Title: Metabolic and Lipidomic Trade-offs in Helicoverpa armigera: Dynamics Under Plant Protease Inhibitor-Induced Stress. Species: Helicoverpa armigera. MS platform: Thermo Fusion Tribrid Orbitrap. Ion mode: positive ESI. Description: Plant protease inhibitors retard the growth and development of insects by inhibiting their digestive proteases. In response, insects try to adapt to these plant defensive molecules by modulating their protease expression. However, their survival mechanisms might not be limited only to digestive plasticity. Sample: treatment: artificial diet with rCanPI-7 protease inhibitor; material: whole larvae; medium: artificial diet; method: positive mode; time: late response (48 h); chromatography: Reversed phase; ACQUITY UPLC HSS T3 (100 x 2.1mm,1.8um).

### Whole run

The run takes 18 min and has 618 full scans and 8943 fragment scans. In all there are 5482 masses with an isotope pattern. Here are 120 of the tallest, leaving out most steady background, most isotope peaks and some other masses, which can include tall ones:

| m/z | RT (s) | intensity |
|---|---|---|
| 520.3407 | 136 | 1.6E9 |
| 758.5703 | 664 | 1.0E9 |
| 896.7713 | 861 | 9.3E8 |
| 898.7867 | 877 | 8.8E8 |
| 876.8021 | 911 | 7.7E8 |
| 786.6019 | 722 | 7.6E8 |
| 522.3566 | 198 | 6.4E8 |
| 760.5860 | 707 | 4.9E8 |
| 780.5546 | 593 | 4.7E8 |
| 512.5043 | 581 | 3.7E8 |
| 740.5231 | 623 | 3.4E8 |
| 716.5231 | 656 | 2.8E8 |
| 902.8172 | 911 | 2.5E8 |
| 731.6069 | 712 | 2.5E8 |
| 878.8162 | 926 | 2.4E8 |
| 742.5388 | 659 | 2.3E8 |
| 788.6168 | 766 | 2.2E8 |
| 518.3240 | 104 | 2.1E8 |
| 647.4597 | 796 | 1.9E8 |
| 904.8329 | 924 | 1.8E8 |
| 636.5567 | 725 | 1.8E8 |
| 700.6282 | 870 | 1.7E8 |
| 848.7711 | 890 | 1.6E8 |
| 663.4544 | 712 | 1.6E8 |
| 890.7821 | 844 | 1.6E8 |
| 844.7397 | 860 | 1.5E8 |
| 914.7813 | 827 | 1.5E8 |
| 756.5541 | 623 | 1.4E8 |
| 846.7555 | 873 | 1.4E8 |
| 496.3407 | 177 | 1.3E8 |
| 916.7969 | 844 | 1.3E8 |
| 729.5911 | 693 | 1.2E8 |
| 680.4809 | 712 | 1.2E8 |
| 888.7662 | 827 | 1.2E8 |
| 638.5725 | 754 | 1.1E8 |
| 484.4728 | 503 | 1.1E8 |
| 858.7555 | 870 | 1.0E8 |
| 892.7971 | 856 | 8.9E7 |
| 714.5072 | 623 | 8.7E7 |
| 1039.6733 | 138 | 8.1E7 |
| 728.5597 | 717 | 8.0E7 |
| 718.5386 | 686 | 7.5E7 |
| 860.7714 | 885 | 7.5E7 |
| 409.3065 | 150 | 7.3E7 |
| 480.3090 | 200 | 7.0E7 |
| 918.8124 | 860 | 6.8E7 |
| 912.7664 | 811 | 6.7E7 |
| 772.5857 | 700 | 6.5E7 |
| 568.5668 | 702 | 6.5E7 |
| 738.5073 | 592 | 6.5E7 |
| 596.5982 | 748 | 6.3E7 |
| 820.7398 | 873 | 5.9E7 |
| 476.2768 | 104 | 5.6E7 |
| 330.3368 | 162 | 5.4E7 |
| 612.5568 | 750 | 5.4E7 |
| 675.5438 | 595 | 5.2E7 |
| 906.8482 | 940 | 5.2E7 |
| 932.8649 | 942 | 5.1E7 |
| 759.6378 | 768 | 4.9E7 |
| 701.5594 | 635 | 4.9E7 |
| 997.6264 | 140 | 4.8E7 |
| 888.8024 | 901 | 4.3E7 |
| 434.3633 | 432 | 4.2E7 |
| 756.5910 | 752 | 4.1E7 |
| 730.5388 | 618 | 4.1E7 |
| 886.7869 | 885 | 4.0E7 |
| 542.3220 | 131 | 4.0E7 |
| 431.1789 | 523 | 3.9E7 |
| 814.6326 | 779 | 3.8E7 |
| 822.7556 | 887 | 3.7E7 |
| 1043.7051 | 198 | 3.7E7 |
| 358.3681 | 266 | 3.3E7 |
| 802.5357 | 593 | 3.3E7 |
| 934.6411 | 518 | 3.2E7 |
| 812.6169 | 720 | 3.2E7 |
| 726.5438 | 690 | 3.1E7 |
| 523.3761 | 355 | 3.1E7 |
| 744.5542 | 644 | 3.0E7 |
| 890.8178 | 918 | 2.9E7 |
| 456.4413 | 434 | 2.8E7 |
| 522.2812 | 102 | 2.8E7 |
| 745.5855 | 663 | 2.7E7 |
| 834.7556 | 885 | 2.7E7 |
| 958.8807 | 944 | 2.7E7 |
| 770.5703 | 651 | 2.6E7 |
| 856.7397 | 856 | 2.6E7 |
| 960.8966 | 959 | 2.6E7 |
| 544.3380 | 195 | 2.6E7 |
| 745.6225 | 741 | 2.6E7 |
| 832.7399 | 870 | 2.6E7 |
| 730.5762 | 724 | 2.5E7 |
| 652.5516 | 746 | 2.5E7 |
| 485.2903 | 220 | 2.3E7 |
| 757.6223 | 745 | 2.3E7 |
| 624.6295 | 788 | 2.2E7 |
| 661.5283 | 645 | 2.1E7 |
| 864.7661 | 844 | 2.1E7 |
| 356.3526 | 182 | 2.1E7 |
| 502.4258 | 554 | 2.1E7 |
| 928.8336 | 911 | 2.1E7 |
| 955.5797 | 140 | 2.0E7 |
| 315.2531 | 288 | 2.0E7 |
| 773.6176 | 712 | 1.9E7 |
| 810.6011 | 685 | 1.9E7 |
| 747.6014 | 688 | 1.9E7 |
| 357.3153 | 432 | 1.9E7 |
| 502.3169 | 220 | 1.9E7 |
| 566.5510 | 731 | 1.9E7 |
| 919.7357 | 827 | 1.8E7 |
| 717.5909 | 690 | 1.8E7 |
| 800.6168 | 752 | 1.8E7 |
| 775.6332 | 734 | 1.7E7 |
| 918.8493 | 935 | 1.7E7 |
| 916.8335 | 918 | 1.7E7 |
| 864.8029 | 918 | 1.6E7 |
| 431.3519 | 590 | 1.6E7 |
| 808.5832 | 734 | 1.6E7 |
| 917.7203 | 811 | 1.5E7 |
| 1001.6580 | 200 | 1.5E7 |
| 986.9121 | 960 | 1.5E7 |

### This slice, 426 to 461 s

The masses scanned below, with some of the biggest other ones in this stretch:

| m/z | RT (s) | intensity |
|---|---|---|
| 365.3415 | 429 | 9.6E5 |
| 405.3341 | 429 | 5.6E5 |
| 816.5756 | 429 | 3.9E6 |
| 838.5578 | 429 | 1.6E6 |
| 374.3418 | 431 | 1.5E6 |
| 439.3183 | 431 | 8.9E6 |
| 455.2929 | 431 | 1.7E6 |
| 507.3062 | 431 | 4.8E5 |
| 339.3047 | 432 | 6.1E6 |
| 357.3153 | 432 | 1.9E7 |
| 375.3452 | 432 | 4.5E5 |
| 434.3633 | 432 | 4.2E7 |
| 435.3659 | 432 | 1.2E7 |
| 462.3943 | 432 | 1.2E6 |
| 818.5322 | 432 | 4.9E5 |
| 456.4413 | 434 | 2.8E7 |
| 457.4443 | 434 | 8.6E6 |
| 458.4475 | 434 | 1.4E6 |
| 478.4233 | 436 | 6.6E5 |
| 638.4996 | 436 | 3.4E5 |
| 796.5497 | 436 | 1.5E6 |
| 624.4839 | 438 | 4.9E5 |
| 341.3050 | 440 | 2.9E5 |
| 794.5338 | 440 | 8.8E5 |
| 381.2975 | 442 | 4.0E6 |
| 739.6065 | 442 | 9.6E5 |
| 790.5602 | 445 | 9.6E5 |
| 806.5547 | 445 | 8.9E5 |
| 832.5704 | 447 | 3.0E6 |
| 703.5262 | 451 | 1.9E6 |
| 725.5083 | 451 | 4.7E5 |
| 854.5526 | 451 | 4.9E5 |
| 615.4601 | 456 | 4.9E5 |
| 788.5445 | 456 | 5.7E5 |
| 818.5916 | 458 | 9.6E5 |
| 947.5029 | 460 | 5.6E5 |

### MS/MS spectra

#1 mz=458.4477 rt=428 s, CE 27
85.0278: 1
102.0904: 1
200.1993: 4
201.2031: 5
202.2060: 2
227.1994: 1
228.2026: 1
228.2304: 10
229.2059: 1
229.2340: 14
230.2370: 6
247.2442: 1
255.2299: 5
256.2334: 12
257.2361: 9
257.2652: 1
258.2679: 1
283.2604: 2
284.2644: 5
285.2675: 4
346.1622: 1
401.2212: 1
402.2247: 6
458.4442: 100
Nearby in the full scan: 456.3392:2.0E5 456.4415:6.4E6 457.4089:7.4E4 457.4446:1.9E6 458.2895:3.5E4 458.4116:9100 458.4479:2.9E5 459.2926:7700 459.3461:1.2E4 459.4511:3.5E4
Ion formula probably C28H58NO3+. The selected precursor is its M+2 isotope peak.

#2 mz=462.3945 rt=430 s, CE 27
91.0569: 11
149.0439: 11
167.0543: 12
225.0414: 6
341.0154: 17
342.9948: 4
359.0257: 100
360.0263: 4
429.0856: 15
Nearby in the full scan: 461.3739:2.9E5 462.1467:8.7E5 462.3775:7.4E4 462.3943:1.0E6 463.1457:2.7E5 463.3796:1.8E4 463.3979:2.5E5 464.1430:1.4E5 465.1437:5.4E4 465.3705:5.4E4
Reads as siloxane background ion. Confidence 0.95.

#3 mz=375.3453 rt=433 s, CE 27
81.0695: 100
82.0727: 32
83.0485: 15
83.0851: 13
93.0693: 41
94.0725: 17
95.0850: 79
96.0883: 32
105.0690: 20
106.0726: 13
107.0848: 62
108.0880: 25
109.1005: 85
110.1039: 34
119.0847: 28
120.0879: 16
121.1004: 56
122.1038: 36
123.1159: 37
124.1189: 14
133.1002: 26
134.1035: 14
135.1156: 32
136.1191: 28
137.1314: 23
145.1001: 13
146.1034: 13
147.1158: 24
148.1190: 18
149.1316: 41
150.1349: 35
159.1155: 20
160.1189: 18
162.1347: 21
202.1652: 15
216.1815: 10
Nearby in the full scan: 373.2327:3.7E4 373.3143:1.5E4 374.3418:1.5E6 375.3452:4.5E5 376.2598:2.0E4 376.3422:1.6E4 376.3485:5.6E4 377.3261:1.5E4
Ion formula C25H44NO+; adduct and structure open. The selected precursor is its M+1 isotope peak. Confidence 0.97.

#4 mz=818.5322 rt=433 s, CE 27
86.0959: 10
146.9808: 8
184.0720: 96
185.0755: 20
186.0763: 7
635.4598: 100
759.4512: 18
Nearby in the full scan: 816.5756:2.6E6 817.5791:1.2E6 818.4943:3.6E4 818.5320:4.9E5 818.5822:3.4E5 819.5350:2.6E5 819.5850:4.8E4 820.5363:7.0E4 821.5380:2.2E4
Ion formula probably C44H78NNaO9P+. Confidence 0.83.
Peak assignments:
- m/z 86.0959 C5H12N+
- m/z 146.9808 C2H5NaO4P+
- m/z 759.4512 C41H69NaO9P+ loss of C3H9N

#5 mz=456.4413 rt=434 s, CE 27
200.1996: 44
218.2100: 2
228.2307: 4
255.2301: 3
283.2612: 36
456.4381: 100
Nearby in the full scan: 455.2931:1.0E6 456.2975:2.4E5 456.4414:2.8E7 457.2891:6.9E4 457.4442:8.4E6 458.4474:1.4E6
Ion formula probably C28H58NO3+. A better scan would help confirm this. Confidence 0.70.
Peak assignments:
- m/z 200.1996 C12H26NO+
- m/z 218.2100 C12H28NO2+
- m/z 228.2307 C14H30NO+
- m/z 255.2301 C16H31O2+
- m/z 283.2612 C18H35O2+ loss of C10H23NO
- m/z 456.4381 precursor

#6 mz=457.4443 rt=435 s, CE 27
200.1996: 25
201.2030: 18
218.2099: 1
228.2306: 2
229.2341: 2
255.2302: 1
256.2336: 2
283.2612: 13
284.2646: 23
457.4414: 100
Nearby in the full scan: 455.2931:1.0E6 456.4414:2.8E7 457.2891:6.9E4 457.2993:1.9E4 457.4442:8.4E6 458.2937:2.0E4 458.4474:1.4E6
Ion formula probably C28H58NO3+. The selected precursor is its M+1 isotope peak.

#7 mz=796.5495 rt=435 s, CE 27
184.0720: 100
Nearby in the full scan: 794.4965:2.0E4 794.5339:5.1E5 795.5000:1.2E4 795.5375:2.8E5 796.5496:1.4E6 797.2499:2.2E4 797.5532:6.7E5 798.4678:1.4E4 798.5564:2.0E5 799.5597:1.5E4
Likely formula C44H78NO9P ([M+H]+, ion C44H79NO9P+). Confidence 0.93. Likely class: Glycerophospholipids.
Peak assignments:
- m/z 184.0720 C5H15NO4P+

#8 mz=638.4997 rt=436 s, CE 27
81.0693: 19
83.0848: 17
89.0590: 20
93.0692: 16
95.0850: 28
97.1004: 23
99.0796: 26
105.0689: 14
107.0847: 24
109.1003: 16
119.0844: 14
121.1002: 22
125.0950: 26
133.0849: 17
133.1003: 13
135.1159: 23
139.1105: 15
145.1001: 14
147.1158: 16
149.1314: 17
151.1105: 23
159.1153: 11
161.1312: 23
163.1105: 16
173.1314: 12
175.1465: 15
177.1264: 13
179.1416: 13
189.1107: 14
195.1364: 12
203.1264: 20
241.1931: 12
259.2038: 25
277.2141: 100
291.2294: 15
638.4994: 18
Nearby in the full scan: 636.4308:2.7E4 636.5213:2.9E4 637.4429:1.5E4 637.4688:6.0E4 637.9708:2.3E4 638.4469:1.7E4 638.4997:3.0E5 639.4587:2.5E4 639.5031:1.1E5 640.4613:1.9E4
Likely formula C37H64O7 ([M+NH4]+, ion C37H68NO7+). Confidence 0.79.
Peak assignments:
- m/z 81.0693 C6H9+
- m/z 83.0848 C6H11+
- m/z 93.0692 C7H9+
- m/z 95.0850 C7H11+
- m/z 97.1004 C7H13+
- m/z 99.0796 C6H11O+
- m/z 105.0689 C8H9+
- m/z 107.0847 C8H11+
- m/z 109.1003 C8H13+
- m/z 119.0844 C9H11+
- m/z 121.1002 C9H13+
- m/z 125.0950 C8H13O+
- m/z 133.1003 C10H13+
- m/z 135.1159 C10H15+
- m/z 139.1105 C9H15O+
- m/z 145.1001 C11H13+
- m/z 147.1158 C11H15+
- m/z 149.1314 C11H17+
- m/z 151.1105 C10H15O+
- m/z 159.1153 C12H15+
- m/z 161.1312 C12H17+
- m/z 163.1105 C11H15O+
- m/z 173.1314 C13H17+
- m/z 175.1465 C13H19+
- m/z 177.1264 C12H17O+
- m/z 179.1416 C12H19O+
- m/z 189.1107 C9H17O4+
- m/z 195.1364 C12H19O2+
- m/z 203.1264 C10H19O4+
- m/z 241.1931 C18H25+
- m/z 259.2038 C18H27O+
- m/z 277.2141 C18H29O2+
- m/z 291.2294 C19H31O2+
- m/z 638.4994 precursor
Possible structures for C37H64O7 [M+NH4]+ (probability):
- 0.13 CCCCCC1OC1CC=CCCCCCCCC(=O)OCOC(=O)CCCCCCCC1OC1CC1OC1CCCCC (in silico)
- 0.05 CCCCCC=CCC1OC1CCCCCCCC(=O)OCOC(=O)CCCCCCCC1OC1CC1OC1CCCCC (in silico)
- 0.82 something else

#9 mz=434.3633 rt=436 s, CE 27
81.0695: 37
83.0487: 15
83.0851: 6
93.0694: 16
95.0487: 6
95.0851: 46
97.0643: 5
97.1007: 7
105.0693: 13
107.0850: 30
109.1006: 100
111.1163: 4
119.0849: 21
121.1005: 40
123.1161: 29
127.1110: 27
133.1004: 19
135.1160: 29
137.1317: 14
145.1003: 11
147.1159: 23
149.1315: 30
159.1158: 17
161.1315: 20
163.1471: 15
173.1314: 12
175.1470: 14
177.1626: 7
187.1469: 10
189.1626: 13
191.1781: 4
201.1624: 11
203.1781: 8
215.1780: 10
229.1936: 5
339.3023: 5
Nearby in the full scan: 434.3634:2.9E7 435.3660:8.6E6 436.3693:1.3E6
Likely formula C27H44O3 ([M+NH4]+, ion C27H48NO3+). Confidence 0.75.
Peak assignments:
- m/z 81.0695 C6H9+
- m/z 83.0487 C5H7O+
- m/z 83.0851 C6H11+
- m/z 93.0694 C7H9+
- m/z 95.0487 C6H7O+
- m/z 95.0851 C7H11+
- m/z 97.0643 C6H9O+
- m/z 97.1007 C7H13+
- m/z 105.0693 C8H9+
- m/z 107.0850 C8H11+
- m/z 109.1006 C8H13+
- m/z 111.1163 C8H15+
- m/z 119.0849 C9H11+
- m/z 121.1005 C9H13+
- m/z 123.1161 C9H15+
- m/z 127.1110 C8H15O+
- m/z 133.1004 C10H13+
- m/z 135.1160 C10H15+
- m/z 137.1317 C10H17+
- m/z 145.1003 C11H13+
- m/z 147.1159 C11H15+
- m/z 149.1315 C11H17+
- m/z 159.1158 C12H15+
- m/z 161.1315 C12H17+
- m/z 163.1471 C12H19+
- m/z 173.1314 C13H17+
- m/z 175.1470 C13H19+
- m/z 177.1626 C13H21+
- m/z 187.1469 C14H19+
- m/z 189.1626 C14H21+
- m/z 191.1781 C14H23+
- m/z 201.1624 C15H21+
- m/z 203.1781 C15H23+
- m/z 215.1780 C16H23+
- m/z 229.1936 C17H25+
- m/z 339.3023 C25H39+
Possible structures for C27H44O3 [M+NH4]+ (probability):
- 0.11 Secalciferol, C=C1CCC(O)CC1=CC=C1CCCC2(C)C1CCC2C(C)CCC(O)C(C)(C)O
- 0.89 something else

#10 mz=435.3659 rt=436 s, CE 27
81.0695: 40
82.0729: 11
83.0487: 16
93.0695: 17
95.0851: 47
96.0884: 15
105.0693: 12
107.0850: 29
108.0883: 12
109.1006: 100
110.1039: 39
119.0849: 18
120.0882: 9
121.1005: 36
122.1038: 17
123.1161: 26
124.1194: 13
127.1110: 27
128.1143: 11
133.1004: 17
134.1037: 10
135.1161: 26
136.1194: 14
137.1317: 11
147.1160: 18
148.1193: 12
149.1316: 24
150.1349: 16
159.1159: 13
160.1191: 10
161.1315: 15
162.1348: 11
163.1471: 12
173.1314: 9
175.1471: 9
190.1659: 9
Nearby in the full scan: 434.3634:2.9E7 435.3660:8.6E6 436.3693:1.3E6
Likely formula C27H44O3 ([M+NH4]+, ion C27H48NO3+). The selected precursor is its M+1 isotope peak. Confidence 0.88.

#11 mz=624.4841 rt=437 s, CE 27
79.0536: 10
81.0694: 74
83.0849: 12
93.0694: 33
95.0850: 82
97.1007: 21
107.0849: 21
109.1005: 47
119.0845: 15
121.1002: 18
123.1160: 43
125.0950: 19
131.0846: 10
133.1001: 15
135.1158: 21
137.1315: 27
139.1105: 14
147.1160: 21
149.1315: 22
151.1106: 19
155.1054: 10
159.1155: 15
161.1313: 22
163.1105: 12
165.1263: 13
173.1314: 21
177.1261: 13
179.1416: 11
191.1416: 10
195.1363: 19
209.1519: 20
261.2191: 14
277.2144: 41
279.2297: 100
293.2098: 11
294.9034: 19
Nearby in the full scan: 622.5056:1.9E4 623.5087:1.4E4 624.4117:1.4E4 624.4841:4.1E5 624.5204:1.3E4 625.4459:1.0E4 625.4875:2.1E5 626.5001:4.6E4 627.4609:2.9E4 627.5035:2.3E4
Ion formula probably C36H66NO7+. Confidence 0.69.
Peak assignments:
- m/z 79.0536 C6H7+
- m/z 81.0694 C6H9+
- m/z 83.0849 C6H11+
- m/z 93.0694 C7H9+
- m/z 95.0850 C7H11+
- m/z 97.1007 C7H13+
- m/z 107.0849 C8H11+
- m/z 109.1005 C8H13+
- m/z 119.0845 C9H11+
- m/z 121.1002 C9H13+
- m/z 123.1160 C9H15+
- m/z 125.0950 C8H13O+
- m/z 131.0846 C10H11+
- m/z 133.1001 C10H13+
- m/z 135.1158 C10H15+
- m/z 137.1315 C10H17+
- m/z 139.1105 C9H15O+
- m/z 147.1160 C11H15+
- m/z 149.1315 C11H17+
- m/z 151.1106 C10H15O+
- m/z 155.1054 C9H15O2+
- m/z 159.1155 C12H15+
- m/z 161.1313 C12H17+
- m/z 163.1105 C11H15O+
- m/z 165.1263 C11H17O+
- m/z 173.1314 C13H17+
- m/z 177.1261 C12H17O+
- m/z 179.1416 C12H19O+
- m/z 191.1416 C13H19O+
- m/z 195.1363 C12H19O2+
- m/z 209.1519 C13H21O2+
- m/z 261.2191 C18H29O+
- m/z 277.2144 C18H29O2+
- m/z 279.2297 C18H31O2+
- m/z 293.2098 C18H29O3+
Possible structures for C36H62O7 [M+NH4]+ (probability):
- 0.12 CCCCCC1OC1CC=CCCCCCCCC(=O)OOOC(=O)CCCCCCCC=CCC1OC1CCCCC (in silico)
- 0.88 something else

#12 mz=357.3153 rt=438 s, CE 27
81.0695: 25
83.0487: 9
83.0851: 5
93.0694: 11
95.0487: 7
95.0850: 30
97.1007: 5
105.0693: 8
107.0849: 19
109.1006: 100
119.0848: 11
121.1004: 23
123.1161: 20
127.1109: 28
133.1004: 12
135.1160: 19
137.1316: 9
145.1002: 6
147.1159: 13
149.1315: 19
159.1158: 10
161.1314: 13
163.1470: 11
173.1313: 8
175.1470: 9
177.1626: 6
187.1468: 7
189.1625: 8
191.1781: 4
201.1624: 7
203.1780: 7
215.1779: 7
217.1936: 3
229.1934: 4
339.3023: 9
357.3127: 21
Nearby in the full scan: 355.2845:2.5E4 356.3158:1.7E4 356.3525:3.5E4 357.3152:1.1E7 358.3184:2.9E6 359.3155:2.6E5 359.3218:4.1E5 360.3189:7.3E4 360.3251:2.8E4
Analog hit: 24(S)-hydroxycholesterol | CC(C)C(O)CCC(C)C1CCC2C3CC=C4CC(O)CCC4(C)C3CCC12C | [M+H-H2O]+ | delta -28.0313 | -C2H4. Ion formula C25H41O+. Treat the relationship as a lead only.
Peak assignments:
- m/z 81.0695 C6H9+
- m/z 83.0851 C6H11+
- m/z 93.0694 C7H9+
- m/z 95.0850 C7H11+
- m/z 97.1007 C7H13+
- m/z 105.0693 C8H9+
- m/z 107.0849 C8H11+
- m/z 109.1006 C8H13+
- m/z 119.0848 C9H11+
- m/z 121.1004 C9H13+
- m/z 123.1161 C9H15+
- m/z 127.1109 C8H15O+
- m/z 133.1004 C10H13+
- m/z 135.1160 C10H15+
- m/z 137.1316 C10H17+
- m/z 145.1002 C11H13+
- m/z 147.1159 C11H15+
- m/z 149.1315 C11H17+
- m/z 159.1158 C12H15+ loss of C13H26O
- m/z 161.1314 C12H17+ loss of C13H24O
- m/z 163.1470 C12H19+ loss of C13H22O
- m/z 173.1313 C13H17+ loss of C12H24O
- m/z 175.1470 C13H19+ loss of C12H22O
- m/z 177.1626 C13H21+ loss of C12H20O
- m/z 187.1468 C14H19+ loss of C11H22O
- m/z 189.1625 C14H21+ loss of C11H20O
- m/z 191.1781 C14H23+ loss of C11H18O
- m/z 201.1624 C15H21+ loss of C10H20O
- m/z 203.1780 C15H23+ loss of C10H18O
- m/z 215.1779 C16H23+ loss of C9H18O
- m/z 217.1936 C16H25+ loss of C9H16O
- m/z 229.1934 C17H25+ loss of C8H16O
- m/z 339.3023 C25H39+ loss of H2O
- m/z 357.3127 precursor

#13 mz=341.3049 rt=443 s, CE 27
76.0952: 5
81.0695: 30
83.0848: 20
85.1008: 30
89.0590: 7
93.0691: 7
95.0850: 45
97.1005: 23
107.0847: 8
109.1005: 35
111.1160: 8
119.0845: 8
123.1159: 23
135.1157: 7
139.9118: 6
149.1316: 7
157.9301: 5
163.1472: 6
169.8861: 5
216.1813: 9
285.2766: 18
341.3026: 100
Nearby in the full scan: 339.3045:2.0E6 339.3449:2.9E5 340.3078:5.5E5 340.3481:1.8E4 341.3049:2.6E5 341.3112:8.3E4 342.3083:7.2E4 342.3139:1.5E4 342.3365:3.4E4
Ion formula C21H41O3+; adduct and structure open. Possibly formed in the source. Confidence 1.00.
Peak assignments:
- m/z 81.0695 C6H9+
- m/z 83.0848 C6H11+
- m/z 85.1008 C6H13+
- m/z 93.0691 C7H9+
- m/z 95.0850 C7H11+
- m/z 97.1005 C7H13+
- m/z 107.0847 C8H11+
- m/z 109.1005 C8H13+
- m/z 111.1160 C8H15+
- m/z 119.0845 C9H11+
- m/z 123.1159 C9H15+
- m/z 135.1157 C10H15+
- m/z 149.1316 C11H17+
- m/z 163.1472 C12H19+
- m/z 285.2766 C18H37O2+ loss of C3H4O
- m/z 341.3026 precursor

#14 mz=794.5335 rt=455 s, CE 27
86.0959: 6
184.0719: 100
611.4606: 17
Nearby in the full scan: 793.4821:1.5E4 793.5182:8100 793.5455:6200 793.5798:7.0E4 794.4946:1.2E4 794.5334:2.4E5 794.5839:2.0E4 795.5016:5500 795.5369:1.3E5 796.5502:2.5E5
Probably PC 36:6;O, C44H76NO9P, as [M+H]+. Confidence 0.86.
Peak assignments:
- m/z 86.0959 C5H12N+
- m/z 184.0719 C5H15NO4P+
- m/z 611.4606 C32H68O8P+ loss of C12H9NO

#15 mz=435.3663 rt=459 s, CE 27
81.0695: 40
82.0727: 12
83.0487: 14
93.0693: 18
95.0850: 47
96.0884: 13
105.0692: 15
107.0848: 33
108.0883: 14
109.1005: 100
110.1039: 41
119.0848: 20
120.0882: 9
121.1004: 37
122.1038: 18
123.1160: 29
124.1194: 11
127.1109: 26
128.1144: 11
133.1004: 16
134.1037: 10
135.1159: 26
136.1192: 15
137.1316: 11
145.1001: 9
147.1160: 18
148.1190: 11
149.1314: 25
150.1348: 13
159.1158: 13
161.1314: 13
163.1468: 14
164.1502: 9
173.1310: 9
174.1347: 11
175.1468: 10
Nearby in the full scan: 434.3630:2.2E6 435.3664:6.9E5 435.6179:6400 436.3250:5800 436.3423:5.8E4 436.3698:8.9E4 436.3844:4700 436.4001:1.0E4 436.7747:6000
Likely formula C27H44O3 ([M+NH4]+, ion C27H48NO3+). The selected precursor is its M+1 isotope peak. Confidence 0.88.

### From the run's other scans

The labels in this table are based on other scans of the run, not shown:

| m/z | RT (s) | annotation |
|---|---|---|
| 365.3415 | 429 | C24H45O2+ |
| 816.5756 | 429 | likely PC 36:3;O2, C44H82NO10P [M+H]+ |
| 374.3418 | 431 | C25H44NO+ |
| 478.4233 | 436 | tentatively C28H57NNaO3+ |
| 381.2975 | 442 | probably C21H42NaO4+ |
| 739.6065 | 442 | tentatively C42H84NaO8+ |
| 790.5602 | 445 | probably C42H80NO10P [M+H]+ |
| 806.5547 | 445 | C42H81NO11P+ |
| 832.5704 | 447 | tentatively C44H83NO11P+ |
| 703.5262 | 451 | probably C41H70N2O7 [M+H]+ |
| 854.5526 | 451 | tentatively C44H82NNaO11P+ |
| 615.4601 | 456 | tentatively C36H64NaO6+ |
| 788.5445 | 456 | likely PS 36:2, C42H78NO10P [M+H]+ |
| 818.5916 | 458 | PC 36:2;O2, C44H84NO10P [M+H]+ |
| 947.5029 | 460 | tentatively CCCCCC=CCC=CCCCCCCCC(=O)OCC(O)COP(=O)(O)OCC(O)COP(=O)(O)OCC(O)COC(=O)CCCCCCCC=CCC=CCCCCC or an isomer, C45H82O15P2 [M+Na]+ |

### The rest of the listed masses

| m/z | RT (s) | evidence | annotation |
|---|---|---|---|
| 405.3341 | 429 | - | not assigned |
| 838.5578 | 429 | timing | probably [M+Na]+ of the molecule that gives 816.5756 (likely PC 36:3;O2) |
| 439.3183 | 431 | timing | probably [M+Na]+ of the molecule that gives 434.3633 (C27H44O3) |
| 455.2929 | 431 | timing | probably [M+K]+ of the molecule that gives 434.3633 (C27H44O3) |
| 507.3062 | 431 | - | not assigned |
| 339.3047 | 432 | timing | probably [M+H-H2O]+ of the molecule that gives 374.3418 (C25H40O) |
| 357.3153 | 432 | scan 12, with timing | probably [M+H]+ of the molecule that gives 374.3418 (C25H40O) |
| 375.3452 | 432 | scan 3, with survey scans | probably an isotope peak of 374.3418 |
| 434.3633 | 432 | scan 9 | probably C27H44O3 [M+NH4]+ |
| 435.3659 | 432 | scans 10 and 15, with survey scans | probably an isotope peak of 434.3633 |
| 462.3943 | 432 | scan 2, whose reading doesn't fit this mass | not assigned |
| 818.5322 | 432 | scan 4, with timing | probably [M+Na]+ of the molecule that gives 796.5497 (C44H78NO9P) |
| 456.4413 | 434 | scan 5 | tentatively C28H58NO3+ |
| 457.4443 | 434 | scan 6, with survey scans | probably an isotope peak of 456.4413 |
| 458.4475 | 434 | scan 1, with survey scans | probably an isotope peak of 456.4413 |
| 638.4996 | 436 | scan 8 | probably C37H64O7 [M+NH4]+ |
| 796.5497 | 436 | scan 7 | probably C44H78NO9P [M+H]+ |
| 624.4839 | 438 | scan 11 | tentatively C36H66NO7+ |
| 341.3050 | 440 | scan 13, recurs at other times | C21H41O3+ (perhaps background, or a peak's tail) |
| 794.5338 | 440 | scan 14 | likely PC 36:6;O, C44H76NO9P [M+H]+ |
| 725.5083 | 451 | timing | probably [M+Na]+ of the molecule that gives 703.5262 (C41H70N2O7) |

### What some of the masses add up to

- At 429 s, 2 masses probably come from one molecule, likely PC 36:3;O2 (C44H82NO10P): 816.5756 [M+H]+ and 838.5578 [M+Na]+.
- At 431 s, 3 masses probably come from one molecule, C25H40O: 374.3418 [M+NH4]+, 357.3153 [M+H]+ and 339.3047 [M+H-H2O]+.
- At 432 s, 3 masses probably come from one molecule, C27H44O3: 434.3633 [M+NH4]+, 439.3183 [M+Na]+ and 455.2929 [M+K]+.
- At 436 s, 2 masses probably come from one molecule, C44H78NO9P: 796.5497 [M+H]+ and 818.5322 [M+Na]+.
- At 451 s, 2 masses probably come from one molecule, C41H70N2O7: 703.5262 [M+H]+ and 725.5083 [M+Na]+.